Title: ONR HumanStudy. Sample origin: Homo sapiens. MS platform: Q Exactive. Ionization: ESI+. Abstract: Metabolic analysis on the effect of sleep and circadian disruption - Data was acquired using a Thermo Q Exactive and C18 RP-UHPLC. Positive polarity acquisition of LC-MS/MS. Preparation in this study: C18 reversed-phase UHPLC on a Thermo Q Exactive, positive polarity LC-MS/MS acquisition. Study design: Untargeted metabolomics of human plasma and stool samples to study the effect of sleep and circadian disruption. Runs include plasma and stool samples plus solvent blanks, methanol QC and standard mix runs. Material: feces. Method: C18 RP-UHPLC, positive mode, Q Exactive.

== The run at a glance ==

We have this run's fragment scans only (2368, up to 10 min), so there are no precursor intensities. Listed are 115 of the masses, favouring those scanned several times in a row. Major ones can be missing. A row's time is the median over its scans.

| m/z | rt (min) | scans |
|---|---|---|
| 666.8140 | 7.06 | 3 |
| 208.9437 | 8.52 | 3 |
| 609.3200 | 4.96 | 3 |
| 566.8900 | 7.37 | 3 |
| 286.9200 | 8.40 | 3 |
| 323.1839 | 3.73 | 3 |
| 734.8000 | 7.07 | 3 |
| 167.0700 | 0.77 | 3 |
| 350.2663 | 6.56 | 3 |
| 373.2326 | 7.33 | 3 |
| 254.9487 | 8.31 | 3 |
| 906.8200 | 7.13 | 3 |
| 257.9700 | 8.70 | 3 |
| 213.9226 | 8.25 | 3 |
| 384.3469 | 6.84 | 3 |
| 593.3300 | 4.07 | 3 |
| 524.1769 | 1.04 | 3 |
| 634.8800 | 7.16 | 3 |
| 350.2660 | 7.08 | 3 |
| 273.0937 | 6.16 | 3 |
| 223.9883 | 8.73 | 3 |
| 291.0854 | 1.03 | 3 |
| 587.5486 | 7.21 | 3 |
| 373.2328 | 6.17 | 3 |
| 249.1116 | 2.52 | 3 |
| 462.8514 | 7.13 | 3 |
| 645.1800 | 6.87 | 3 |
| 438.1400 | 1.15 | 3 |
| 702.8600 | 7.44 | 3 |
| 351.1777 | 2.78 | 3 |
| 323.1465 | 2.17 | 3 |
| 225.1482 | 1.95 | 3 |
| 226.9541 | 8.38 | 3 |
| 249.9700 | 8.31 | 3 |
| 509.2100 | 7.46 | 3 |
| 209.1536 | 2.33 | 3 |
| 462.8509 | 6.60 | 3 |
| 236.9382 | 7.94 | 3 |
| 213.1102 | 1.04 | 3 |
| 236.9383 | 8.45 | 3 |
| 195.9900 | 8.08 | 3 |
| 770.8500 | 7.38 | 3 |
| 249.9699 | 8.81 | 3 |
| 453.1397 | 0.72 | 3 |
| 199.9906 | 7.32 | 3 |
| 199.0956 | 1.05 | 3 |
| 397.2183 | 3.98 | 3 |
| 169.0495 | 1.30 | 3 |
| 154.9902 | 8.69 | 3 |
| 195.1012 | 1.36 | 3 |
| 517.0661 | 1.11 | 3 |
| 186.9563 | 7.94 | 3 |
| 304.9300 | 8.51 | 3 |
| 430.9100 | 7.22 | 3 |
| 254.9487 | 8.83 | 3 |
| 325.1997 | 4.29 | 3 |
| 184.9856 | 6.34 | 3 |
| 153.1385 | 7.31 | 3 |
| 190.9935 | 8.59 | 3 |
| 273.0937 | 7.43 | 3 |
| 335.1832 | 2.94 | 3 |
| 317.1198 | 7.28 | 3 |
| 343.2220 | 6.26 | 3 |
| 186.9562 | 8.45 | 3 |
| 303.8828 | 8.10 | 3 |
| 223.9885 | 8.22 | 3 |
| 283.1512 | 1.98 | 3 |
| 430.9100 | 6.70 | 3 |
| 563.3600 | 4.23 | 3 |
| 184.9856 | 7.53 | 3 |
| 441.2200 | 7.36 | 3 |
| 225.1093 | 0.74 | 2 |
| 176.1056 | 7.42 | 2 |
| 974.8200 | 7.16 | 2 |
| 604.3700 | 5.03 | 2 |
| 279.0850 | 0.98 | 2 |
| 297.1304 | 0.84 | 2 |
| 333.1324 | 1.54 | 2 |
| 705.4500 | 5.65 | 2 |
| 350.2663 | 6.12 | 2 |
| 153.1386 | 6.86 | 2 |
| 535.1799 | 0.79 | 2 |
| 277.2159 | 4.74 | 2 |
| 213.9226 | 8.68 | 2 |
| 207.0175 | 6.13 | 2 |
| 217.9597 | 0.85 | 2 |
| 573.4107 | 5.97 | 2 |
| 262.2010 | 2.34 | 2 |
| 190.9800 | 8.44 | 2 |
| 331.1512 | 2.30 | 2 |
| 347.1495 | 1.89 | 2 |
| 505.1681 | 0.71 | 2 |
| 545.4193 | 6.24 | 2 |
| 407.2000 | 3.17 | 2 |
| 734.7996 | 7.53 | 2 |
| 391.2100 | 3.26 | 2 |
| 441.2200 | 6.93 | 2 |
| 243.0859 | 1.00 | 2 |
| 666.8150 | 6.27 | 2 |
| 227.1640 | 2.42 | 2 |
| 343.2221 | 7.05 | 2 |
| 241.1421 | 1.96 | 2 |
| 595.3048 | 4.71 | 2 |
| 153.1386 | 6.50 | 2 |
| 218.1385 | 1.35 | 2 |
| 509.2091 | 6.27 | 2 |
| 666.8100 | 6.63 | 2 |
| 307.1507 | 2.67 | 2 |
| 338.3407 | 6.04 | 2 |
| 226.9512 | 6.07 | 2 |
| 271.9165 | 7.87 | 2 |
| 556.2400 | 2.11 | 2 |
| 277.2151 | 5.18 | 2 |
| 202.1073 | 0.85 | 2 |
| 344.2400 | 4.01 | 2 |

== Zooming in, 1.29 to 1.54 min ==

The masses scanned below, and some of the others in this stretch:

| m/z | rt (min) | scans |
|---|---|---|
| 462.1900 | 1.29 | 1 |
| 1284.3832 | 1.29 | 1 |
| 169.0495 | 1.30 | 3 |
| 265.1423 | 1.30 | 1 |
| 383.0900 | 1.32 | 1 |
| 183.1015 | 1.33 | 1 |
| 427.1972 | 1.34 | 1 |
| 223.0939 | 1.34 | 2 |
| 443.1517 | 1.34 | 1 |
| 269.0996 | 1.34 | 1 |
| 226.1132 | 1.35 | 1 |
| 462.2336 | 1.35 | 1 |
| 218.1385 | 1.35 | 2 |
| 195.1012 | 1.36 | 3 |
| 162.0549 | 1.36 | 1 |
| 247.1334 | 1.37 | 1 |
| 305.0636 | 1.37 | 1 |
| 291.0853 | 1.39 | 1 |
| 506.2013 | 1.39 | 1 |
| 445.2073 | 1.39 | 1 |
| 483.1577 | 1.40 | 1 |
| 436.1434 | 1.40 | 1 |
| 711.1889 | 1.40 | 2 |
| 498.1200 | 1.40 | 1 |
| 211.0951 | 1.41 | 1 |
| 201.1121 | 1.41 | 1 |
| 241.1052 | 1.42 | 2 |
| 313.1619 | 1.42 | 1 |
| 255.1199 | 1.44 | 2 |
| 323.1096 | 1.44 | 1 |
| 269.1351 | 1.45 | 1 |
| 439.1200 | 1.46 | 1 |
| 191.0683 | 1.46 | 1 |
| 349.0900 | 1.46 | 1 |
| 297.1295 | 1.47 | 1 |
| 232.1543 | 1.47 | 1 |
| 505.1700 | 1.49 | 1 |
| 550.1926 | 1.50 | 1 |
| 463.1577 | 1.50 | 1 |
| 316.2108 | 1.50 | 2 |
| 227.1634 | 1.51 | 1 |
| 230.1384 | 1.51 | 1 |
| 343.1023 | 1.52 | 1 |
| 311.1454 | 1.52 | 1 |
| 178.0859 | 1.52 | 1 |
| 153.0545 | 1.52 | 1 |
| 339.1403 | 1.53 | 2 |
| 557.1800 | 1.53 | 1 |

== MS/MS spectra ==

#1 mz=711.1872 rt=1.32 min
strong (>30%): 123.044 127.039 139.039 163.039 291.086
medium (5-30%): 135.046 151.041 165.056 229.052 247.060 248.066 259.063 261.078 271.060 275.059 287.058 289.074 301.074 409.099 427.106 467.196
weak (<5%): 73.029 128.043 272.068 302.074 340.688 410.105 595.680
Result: C35H35O16+; most likely C35H34O16 as [M+H]+. No structure assigned. Confidence 0.96. Class: Flavonoids.
Peak formulas, by exact mass: 427.106 C15H23O14+; 409.099 C15H21O13+; 301.074 C9H17O11+; 291.086 C15H15O6+; 289.074 C8H17O11+; 275.059 C7H15O11+; 271.060 C15H11O5+; 247.060 C13H11O5+; 165.056 C9H9O3+; 163.039 C9H7O3+; 139.039 C7H7O3+; 127.039 C6H7O3+; 123.044 C7H7O2+; 73.029 C3H5O2+
Possible structures for C35H34O16 [M+H]+ (probability): Oc1cc(O)c2c(c1)OC(c1ccc(O)c(O)c1)C(OC1OCC(O)C(O)C1O)C2c1c(O)cc(O)c2c1OC(c1ccc(O)c(O)c1)C(O)C2 (in silico): 0.16; Oc1cc(O)c2c(c1)OC(c1ccc(O)c(O)c1)C(O)C2c1c(OC2OCC(O)C(O)C2O)cc(O)c2c1OC(c1ccc(O)c(O)c1)C(O)C2: 0.06; something else: 0.78

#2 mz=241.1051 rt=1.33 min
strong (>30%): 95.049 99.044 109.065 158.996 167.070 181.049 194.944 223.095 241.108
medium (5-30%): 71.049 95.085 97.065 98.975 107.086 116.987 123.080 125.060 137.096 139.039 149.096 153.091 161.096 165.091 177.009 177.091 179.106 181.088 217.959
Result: Tentative composition C12H17O5+. A better scan would help confirm this. Confidence 0.62.
Peak formulas, by exact mass: 241.108 precursor; 223.095 C12H15O4+; 181.049 C9H9O4+; 179.106 C11H15O2+; 177.091 C11H13O2+; 167.070 C9H11O3+; 165.091 C10H13O2+; 161.096 C11H13O+; 153.091 C9H13O2+; 149.096 C10H13O+; 139.039 C7H7O3+; 137.096 C9H13O+; 125.060 C7H9O2+; 109.065 C7H9O+; 107.086 C8H11+; 99.044 C5H7O2+; 97.065 C6H9O+; 95.085 C7H11+; 95.049 C6H7O+; 71.049 C4H7O+

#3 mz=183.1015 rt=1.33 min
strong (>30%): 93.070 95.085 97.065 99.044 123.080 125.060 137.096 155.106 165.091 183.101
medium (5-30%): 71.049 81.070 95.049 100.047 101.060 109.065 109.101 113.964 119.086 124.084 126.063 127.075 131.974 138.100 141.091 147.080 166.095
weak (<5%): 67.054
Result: Ion formula C10H15O3+; adduct and structure open. Confidence 1.00.
Peak formulas, by exact mass: 183.101 precursor; 165.091 C10H13O2+; 155.106 C9H15O2+; 147.080 C10H11O+; 141.091 C8H13O2+; 137.096 C9H13O+; 127.075 C7H11O2+; 125.060 C7H9O2+; 119.086 C9H11+; 109.101 C8H13+; 109.065 C7H9O+; 101.060 C5H9O2+; 99.044 C5H7O2+; 97.065 C6H9O+; 95.085 C7H11+; 95.049 C6H7O+; 93.070 C7H9+; 81.070 C6H9+; 71.049 C4H7O+; 67.054 C5H7+

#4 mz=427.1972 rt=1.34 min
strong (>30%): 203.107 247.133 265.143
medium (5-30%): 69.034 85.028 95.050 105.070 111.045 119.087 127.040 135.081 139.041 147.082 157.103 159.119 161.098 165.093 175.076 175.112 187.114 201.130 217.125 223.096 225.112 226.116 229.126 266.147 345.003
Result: C21H31O9+; most likely C21H30O9 as [M+H]+. No structure assigned. Confidence 0.94.
Peak formulas, by exact mass: 265.143 C15H21O4+; 247.133 C15H19O3+; 225.112 C12H17O4+; 223.096 C12H15O4+; 203.107 C13H15O2+; 175.112 C12H15O+; 175.076 C11H11O2+; 135.081 C9H11O+; 119.087 C9H11+; 111.045 C6H7O2+; 105.070 C8H9+; 95.050 C6H7O+; 85.028 C4H5O2+; 69.034 C4H5O+

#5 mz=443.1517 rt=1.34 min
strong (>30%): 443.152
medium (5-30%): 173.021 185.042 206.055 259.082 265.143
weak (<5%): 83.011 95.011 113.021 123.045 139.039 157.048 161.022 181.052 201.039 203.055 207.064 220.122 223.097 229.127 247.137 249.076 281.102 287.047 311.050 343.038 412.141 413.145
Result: C18H28NaO11+; most likely C18H28O11 as [M+Na]+. No structure assigned. Confidence 0.97.
Peak formulas, by exact mass: 443.152 precursor; 281.102 C14H17O6+; 259.082 C11H15O7+; 223.097 C12H15O4+; 203.055 C8H11O6+; 201.039 C8H9O6+; 185.042 C6H10NaO5+; 173.021 C8H6NaO3+; 161.022 C9H5O3+; 157.048 C7H9O4+; 139.039 C7H7O3+; 123.045 C7H7O2+; 113.021 C3H6NaO3+; 95.011 C3H4NaO2+; 83.011 C2H4NaO2+

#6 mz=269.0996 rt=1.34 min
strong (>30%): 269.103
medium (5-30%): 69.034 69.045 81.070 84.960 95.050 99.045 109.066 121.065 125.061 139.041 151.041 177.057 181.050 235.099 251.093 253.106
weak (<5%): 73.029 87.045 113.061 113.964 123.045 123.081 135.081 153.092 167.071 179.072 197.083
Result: Fragments with one fitting formula: 113.061 C6H9O2+, 109.066 C7H9O+, 99.045 C5H7O2+, 87.045 C4H7O2+, 81.070 C6H9+, 73.029 C3H5O2+, 69.045 C3H5N2+, 69.034 C4H5O+. Formula: undetermined. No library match.

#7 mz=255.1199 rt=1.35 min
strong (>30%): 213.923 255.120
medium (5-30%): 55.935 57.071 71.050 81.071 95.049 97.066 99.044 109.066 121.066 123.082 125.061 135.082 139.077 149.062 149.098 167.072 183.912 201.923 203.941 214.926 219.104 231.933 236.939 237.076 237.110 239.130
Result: Tentative composition C11H20NaO5+. A better scan would help confirm this. Some main peaks are unassigned, so the spectrum may be mixed.

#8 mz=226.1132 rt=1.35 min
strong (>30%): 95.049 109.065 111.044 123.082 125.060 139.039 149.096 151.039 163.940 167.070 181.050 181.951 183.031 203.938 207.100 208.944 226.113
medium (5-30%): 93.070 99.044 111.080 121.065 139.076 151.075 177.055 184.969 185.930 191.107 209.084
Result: Formula: undetermined. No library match.

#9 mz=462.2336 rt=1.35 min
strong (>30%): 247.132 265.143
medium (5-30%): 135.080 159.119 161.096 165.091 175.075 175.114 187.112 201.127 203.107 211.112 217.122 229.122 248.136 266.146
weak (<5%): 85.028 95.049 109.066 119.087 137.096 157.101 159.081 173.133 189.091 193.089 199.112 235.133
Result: C21H36NO10+; most likely C21H32O10 as [M+NH4]+. No structure assigned. Confidence 0.99. Class: Prenol lipids.
Peak formulas, by exact mass: 265.143 C15H21O4+; 247.132 C15H19O3+; 229.122 C15H17O2+; 217.122 C14H17O2+; 211.112 C15H15O+; 203.107 C13H15O2+; 201.127 C14H17O+; 199.112 C14H15O+; 189.091 C12H13O2+; 187.112 C13H15O+; 175.075 C11H11O2+; 173.133 C13H17+; 165.091 C10H13O2+; 161.096 C11H13O+; 159.081 C11H11O+; 135.080 C9H11O+; 109.066 C7H9O+; 95.049 C6H7O+; 85.028 C4H5O2+
Possible structures for C21H32O10 [M+NH4]+ (probability): dihydrophaseic acid 4-O-glucoside, CC(C=CC1(O)C2(C)COC1(C)CC(OC1OC(CO)C(O)C(O)C1O)C2)=CC(=O)O: 0.28; CC1C2(OC3OC(CO)C(O)C(O)C3O)CC34CC(=O)OC3(CC(O)C4C)C1(C)CO2: 0.05; something else: 0.67

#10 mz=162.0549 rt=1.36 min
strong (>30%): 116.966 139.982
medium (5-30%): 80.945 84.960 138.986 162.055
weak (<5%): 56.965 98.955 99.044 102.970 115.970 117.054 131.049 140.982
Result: Likely magnesium adduct ion: MgC3H12N3OS+. Confidence 0.56.

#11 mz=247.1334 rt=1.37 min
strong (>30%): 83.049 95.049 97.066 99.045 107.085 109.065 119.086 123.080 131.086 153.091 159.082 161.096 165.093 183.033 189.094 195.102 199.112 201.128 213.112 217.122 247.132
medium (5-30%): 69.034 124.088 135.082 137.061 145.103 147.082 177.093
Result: Ion formula C15H19O3+; adduct and structure open. Confidence 1.00.
Peak formulas, by exact mass: 247.132 precursor; 217.122 C14H17O2+; 201.128 C14H17O+; 199.112 C14H15O+; 195.102 C11H15O3+; 161.096 C11H13O+; 153.091 C9H13O2+; 131.086 C10H11+; 119.086 C9H11+; 109.065 C7H9O+; 107.085 C8H11+; 99.045 C5H7O2+; 97.066 C6H9O+; 95.049 C6H7O+; 83.049 C5H7O+; 69.034 C4H5O+

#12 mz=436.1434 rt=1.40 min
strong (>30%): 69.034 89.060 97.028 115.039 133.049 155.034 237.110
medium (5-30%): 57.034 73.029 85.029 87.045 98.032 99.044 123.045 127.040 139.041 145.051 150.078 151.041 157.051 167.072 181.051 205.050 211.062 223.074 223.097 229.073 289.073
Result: C17H26NO12+; most likely C17H22O12 as [M+NH4]+. No structure assigned. A better scan would help confirm this. Confidence 0.89.
Peak formulas, by exact mass: 289.073 C15H13O6+; 223.097 C12H15O4+; 223.074 C15H11O2+; 205.050 C11H9O4+; 181.051 C9H9O4+; 155.034 C7H7O4+; 133.049 C5H9O4+; 115.039 C5H7O3+; 99.044 C5H7O2+; 97.028 C5H5O2+; 89.060 C4H9O2+; 87.045 C4H7O2+; 85.029 C4H5O2+; 73.029 C3H5O2+; 69.034 C4H5O+; 57.034 C3H5O+

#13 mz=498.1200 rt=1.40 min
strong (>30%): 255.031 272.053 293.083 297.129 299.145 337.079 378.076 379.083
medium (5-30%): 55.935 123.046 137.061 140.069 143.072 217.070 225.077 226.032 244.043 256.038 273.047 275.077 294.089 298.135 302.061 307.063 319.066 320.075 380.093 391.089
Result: Fragments with one fitting formula: 137.061 C8H9O2+. Candidate ion formulas, none certain: C25H24NO8S+ 0.09. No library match.

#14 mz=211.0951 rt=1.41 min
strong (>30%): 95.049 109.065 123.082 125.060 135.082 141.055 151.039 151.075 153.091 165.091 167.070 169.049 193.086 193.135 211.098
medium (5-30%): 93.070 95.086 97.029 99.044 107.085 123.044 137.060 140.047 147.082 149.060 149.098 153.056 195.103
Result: Tentative composition C11H15O4+. Confidence 0.83.
Peak formulas, by exact mass: 211.098 precursor; 193.086 C11H13O3+; 169.049 C8H9O4+; 167.070 C9H11O3+; 165.091 C10H13O2+; 153.091 C9H13O2+; 151.075 C9H11O2+; 151.039 C8H7O3+; 149.060 C9H9O2+; 141.055 C7H9O3+; 137.060 C8H9O2+; 125.060 C7H9O2+; 123.044 C7H7O2+; 109.065 C7H9O+; 107.085 C8H11+; 99.044 C5H7O2+; 97.029 C5H5O2+; 95.086 C7H11+; 95.049 C6H7O+; 93.070 C7H9+

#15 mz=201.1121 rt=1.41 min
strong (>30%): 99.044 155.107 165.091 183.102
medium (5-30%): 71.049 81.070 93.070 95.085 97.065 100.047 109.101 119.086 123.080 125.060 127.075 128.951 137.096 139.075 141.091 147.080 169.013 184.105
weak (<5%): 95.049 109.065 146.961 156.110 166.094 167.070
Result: Ion formula C10H17O4+; adduct and structure open. Confidence 1.00.
Peak formulas, by exact mass: 183.102 C10H15O3+; 165.091 C10H13O2+; 155.107 C9H15O2+; 147.080 C10H11O+; 141.091 C8H13O2+; 139.075 C8H11O2+; 137.096 C9H13O+; 127.075 C7H11O2+; 125.060 C7H9O2+; 119.086 C9H11+; 109.101 C8H13+; 99.044 C5H7O2+; 97.065 C6H9O+; 95.085 C7H11+; 95.049 C6H7O+; 93.070 C7H9+; 81.070 C6H9+; 71.049 C4H7O+

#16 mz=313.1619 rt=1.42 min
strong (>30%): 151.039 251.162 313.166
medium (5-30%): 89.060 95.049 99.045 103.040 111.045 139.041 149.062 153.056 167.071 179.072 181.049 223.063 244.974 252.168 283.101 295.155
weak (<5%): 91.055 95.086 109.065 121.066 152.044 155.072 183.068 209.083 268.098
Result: Fragments with one fitting formula: 121.066 C8H9O+, 109.065 C7H9O+, 99.045 C5H7O2+, 95.086 C7H11+, 91.055 C7H7+, 89.060 C4H9O2+. Formula: undetermined. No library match.

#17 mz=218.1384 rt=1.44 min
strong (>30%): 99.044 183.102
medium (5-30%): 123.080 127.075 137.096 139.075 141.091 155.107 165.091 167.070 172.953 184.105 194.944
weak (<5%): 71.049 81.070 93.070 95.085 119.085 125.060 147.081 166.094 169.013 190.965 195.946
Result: C10H20NO4+; most likely C10H16O4 as [M+NH4]+. No structure assigned. Confidence 0.98.
Peak formulas, by exact mass: 183.102 C10H15O3+; 165.091 C10H13O2+; 155.107 C9H15O2+; 141.091 C8H13O2+; 139.075 C8H11O2+; 137.096 C9H13O+; 127.075 C7H11O2+; 125.060 C7H9O2+; 119.085 C9H11+; 99.044 C5H7O2+; 95.085 C7H11+; 93.070 C7H9+
Possible structures for C10H16O4 [M+NH4]+ (probability): 6,9-dioxo-decanoic acid, CC(=O)CCC(=O)CCCCC(=O)O: 0.18; something else: 0.82

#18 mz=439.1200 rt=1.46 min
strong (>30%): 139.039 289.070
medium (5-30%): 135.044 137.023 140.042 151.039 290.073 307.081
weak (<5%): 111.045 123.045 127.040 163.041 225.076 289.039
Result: Formula: undetermined. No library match.

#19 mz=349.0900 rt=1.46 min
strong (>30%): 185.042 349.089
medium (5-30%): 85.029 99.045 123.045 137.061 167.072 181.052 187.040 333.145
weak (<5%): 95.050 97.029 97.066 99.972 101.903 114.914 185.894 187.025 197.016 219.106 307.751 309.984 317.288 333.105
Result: Tentatively O=C(O)C=Cc1ccccc1OC1OC(CO)C(O)C(O)C1O or a related isomer (C15H18O8, [M+Na]+). Confidence 0.51.
Peak formulas, by exact mass: 349.089 precursor; 187.040 C11H7O3+; 185.042 C6H10NaO5+; 123.045 C7H7O2+; 99.045 C5H7O2+; 97.066 C6H9O+; 97.029 C5H5O2+; 95.050 C6H7O+; 85.029 C4H5O2+
Possible structures for C15H18O8 [M+Na]+ (probability): O=C(O)C=Cc1ccccc1OC1OC(CO)C(O)C(O)C1O: 0.19; O=C(C=C(O)c1ccccc1)OC1OC(CO)C(O)C(O)C1O: 0.07; Coumaroyl Hexoside, O=C(C=Cc1ccc(O)cc1)OC1OC(CO)C(O)C(O)C1O: 0.04; O=C(O)C=Cc1ccc(OC2OC(CO)C(O)C(O)C2O)cc1: 0.03; something else: 0.67

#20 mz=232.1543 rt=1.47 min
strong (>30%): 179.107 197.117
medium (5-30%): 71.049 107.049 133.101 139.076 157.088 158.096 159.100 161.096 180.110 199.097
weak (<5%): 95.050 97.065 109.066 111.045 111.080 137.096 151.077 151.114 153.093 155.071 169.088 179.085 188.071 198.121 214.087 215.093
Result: C11H22NO4+; most likely C11H18O4 as [M+NH4]+. No structure assigned. Confidence 0.97.
Peak formulas, by exact mass: 197.117 C11H17O3+; 179.107 C11H15O2+; 161.096 C11H13O+; 139.076 C8H11O2+; 133.101 C10H13+; 109.066 C7H9O+; 107.049 C7H7O+; 71.049 C4H7O+

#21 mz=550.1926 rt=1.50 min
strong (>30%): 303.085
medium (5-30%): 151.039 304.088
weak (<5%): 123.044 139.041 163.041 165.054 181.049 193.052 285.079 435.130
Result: Candidate ion formulas, none certain: C26H32NO12+ 0.43. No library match.

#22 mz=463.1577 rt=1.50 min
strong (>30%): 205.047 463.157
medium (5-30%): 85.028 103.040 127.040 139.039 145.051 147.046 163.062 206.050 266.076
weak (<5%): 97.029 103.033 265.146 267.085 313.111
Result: C21H28NaO10+; most likely C21H28O10 as [M+Na]+. No structure assigned. Confidence 0.89.
Peak formulas, by exact mass: 463.157 precursor; 313.111 C11H21O10+; 205.047 C9H10NaO4+; 139.039 C7H7O3+; 103.040 C4H7O3+; 97.029 C5H5O2+; 85.028 C4H5O2+
Possible structures for C21H28O10 [M+Na]+ (probability): COc1cc(C(O)C(CO)Oc2c(OC)cc(C(O)C(O)CO)cc2OC)ccc1O: 0.20; something else: 0.80

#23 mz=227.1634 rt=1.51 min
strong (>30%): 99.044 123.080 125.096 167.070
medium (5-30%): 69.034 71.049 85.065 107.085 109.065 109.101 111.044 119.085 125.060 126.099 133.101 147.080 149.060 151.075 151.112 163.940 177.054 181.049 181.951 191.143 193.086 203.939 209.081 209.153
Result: C13H23O3+; most likely C13H22O3 as [M+H]+. No structure assigned. Confidence 0.96.
Peak formulas, by exact mass: 209.153 C13H21O2+; 191.143 C13H19O+; 151.112 C10H15O+; 147.080 C10H11O+; 133.101 C10H13+; 125.060 C7H9O2+; 119.085 C9H11+; 111.044 C6H7O2+; 109.101 C8H13+; 109.065 C7H9O+; 107.085 C8H11+; 99.044 C5H7O2+; 85.065 C5H9O+; 71.049 C4H7O+; 69.034 C4H5O+

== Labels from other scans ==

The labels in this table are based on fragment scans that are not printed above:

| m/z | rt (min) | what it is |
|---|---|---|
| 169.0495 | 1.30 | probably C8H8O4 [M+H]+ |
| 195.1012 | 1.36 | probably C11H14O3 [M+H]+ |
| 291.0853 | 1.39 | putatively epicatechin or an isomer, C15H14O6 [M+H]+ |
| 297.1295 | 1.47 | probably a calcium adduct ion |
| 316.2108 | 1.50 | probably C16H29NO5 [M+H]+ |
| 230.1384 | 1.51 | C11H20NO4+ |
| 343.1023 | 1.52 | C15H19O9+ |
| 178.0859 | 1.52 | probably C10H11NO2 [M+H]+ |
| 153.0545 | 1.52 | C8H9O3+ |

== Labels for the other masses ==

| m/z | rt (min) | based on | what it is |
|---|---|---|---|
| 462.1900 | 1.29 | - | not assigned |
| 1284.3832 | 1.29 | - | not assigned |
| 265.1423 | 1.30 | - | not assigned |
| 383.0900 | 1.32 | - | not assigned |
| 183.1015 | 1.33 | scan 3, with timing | probably [M+H-H2O]+ of the molecule that gives 218.1385 (C10H16O4) |
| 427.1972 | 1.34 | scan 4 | probably C21H30O9 [M+H]+ |
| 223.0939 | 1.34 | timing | probably [M+Na]+ of the molecule that gives 218.1385 (C10H16O4) |
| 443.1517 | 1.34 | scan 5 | probably C18H28O11 [M+Na]+ |
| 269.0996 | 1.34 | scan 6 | not assigned |
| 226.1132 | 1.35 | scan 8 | not assigned |
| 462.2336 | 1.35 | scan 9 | probably C21H32O10 [M+NH4]+ |
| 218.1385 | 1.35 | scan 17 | probably C10H16O4 [M+NH4]+ |
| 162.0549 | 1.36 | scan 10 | probably a magnesium adduct ion |
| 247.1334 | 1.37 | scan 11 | C15H19O3+ |
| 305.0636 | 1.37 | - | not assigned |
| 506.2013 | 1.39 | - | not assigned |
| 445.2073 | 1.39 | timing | probably [M+H]+ of the molecule that gives 462.2336 (C21H32O10) |
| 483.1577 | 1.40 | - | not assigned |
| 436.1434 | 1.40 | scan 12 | probably C17H22O12 [M+NH4]+ |
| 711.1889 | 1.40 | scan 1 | probably C35H34O16 [M+H]+ |
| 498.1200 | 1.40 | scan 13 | not assigned |
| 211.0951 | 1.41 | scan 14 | tentatively C11H15O4+ |
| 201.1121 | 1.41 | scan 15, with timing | probably [M+H]+ of the molecule that gives 218.1385 (C10H16O4) |
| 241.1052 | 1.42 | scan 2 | tentatively C12H17O5+ |
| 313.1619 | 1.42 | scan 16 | not assigned |
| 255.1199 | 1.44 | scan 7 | tentatively C11H20NaO5+ (the spectrum may be mixed) |
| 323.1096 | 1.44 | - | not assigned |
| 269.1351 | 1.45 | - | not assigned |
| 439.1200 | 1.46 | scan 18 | not assigned |
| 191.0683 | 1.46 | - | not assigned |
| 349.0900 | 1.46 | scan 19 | tentatively O=C(O)C=Cc1ccccc1OC1OC(CO)C(O)C(O)C1O or an isomer, C15H18O8 [M+Na]+ |
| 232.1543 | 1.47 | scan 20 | probably C11H18O4 [M+NH4]+ |
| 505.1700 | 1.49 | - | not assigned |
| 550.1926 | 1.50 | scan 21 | not assigned |
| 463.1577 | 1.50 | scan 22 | probably C21H28O10 [M+Na]+ |
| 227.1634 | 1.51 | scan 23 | probably C13H22O3 [M+H]+ |
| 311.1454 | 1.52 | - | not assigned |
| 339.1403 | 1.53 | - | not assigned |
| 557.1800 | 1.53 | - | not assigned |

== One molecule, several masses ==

- At 1.35 min, 2 masses probably come from one molecule, C21H32O10: 462.2336 [M+NH4]+ and 445.2073 [M+H]+.
- At 1.35 min, 4 masses probably come from one molecule, C10H16O4: 218.1385 [M+NH4]+, 201.1121 [M+H]+, 223.0939 [M+Na]+ and 183.1015 [M+H-H2O]+.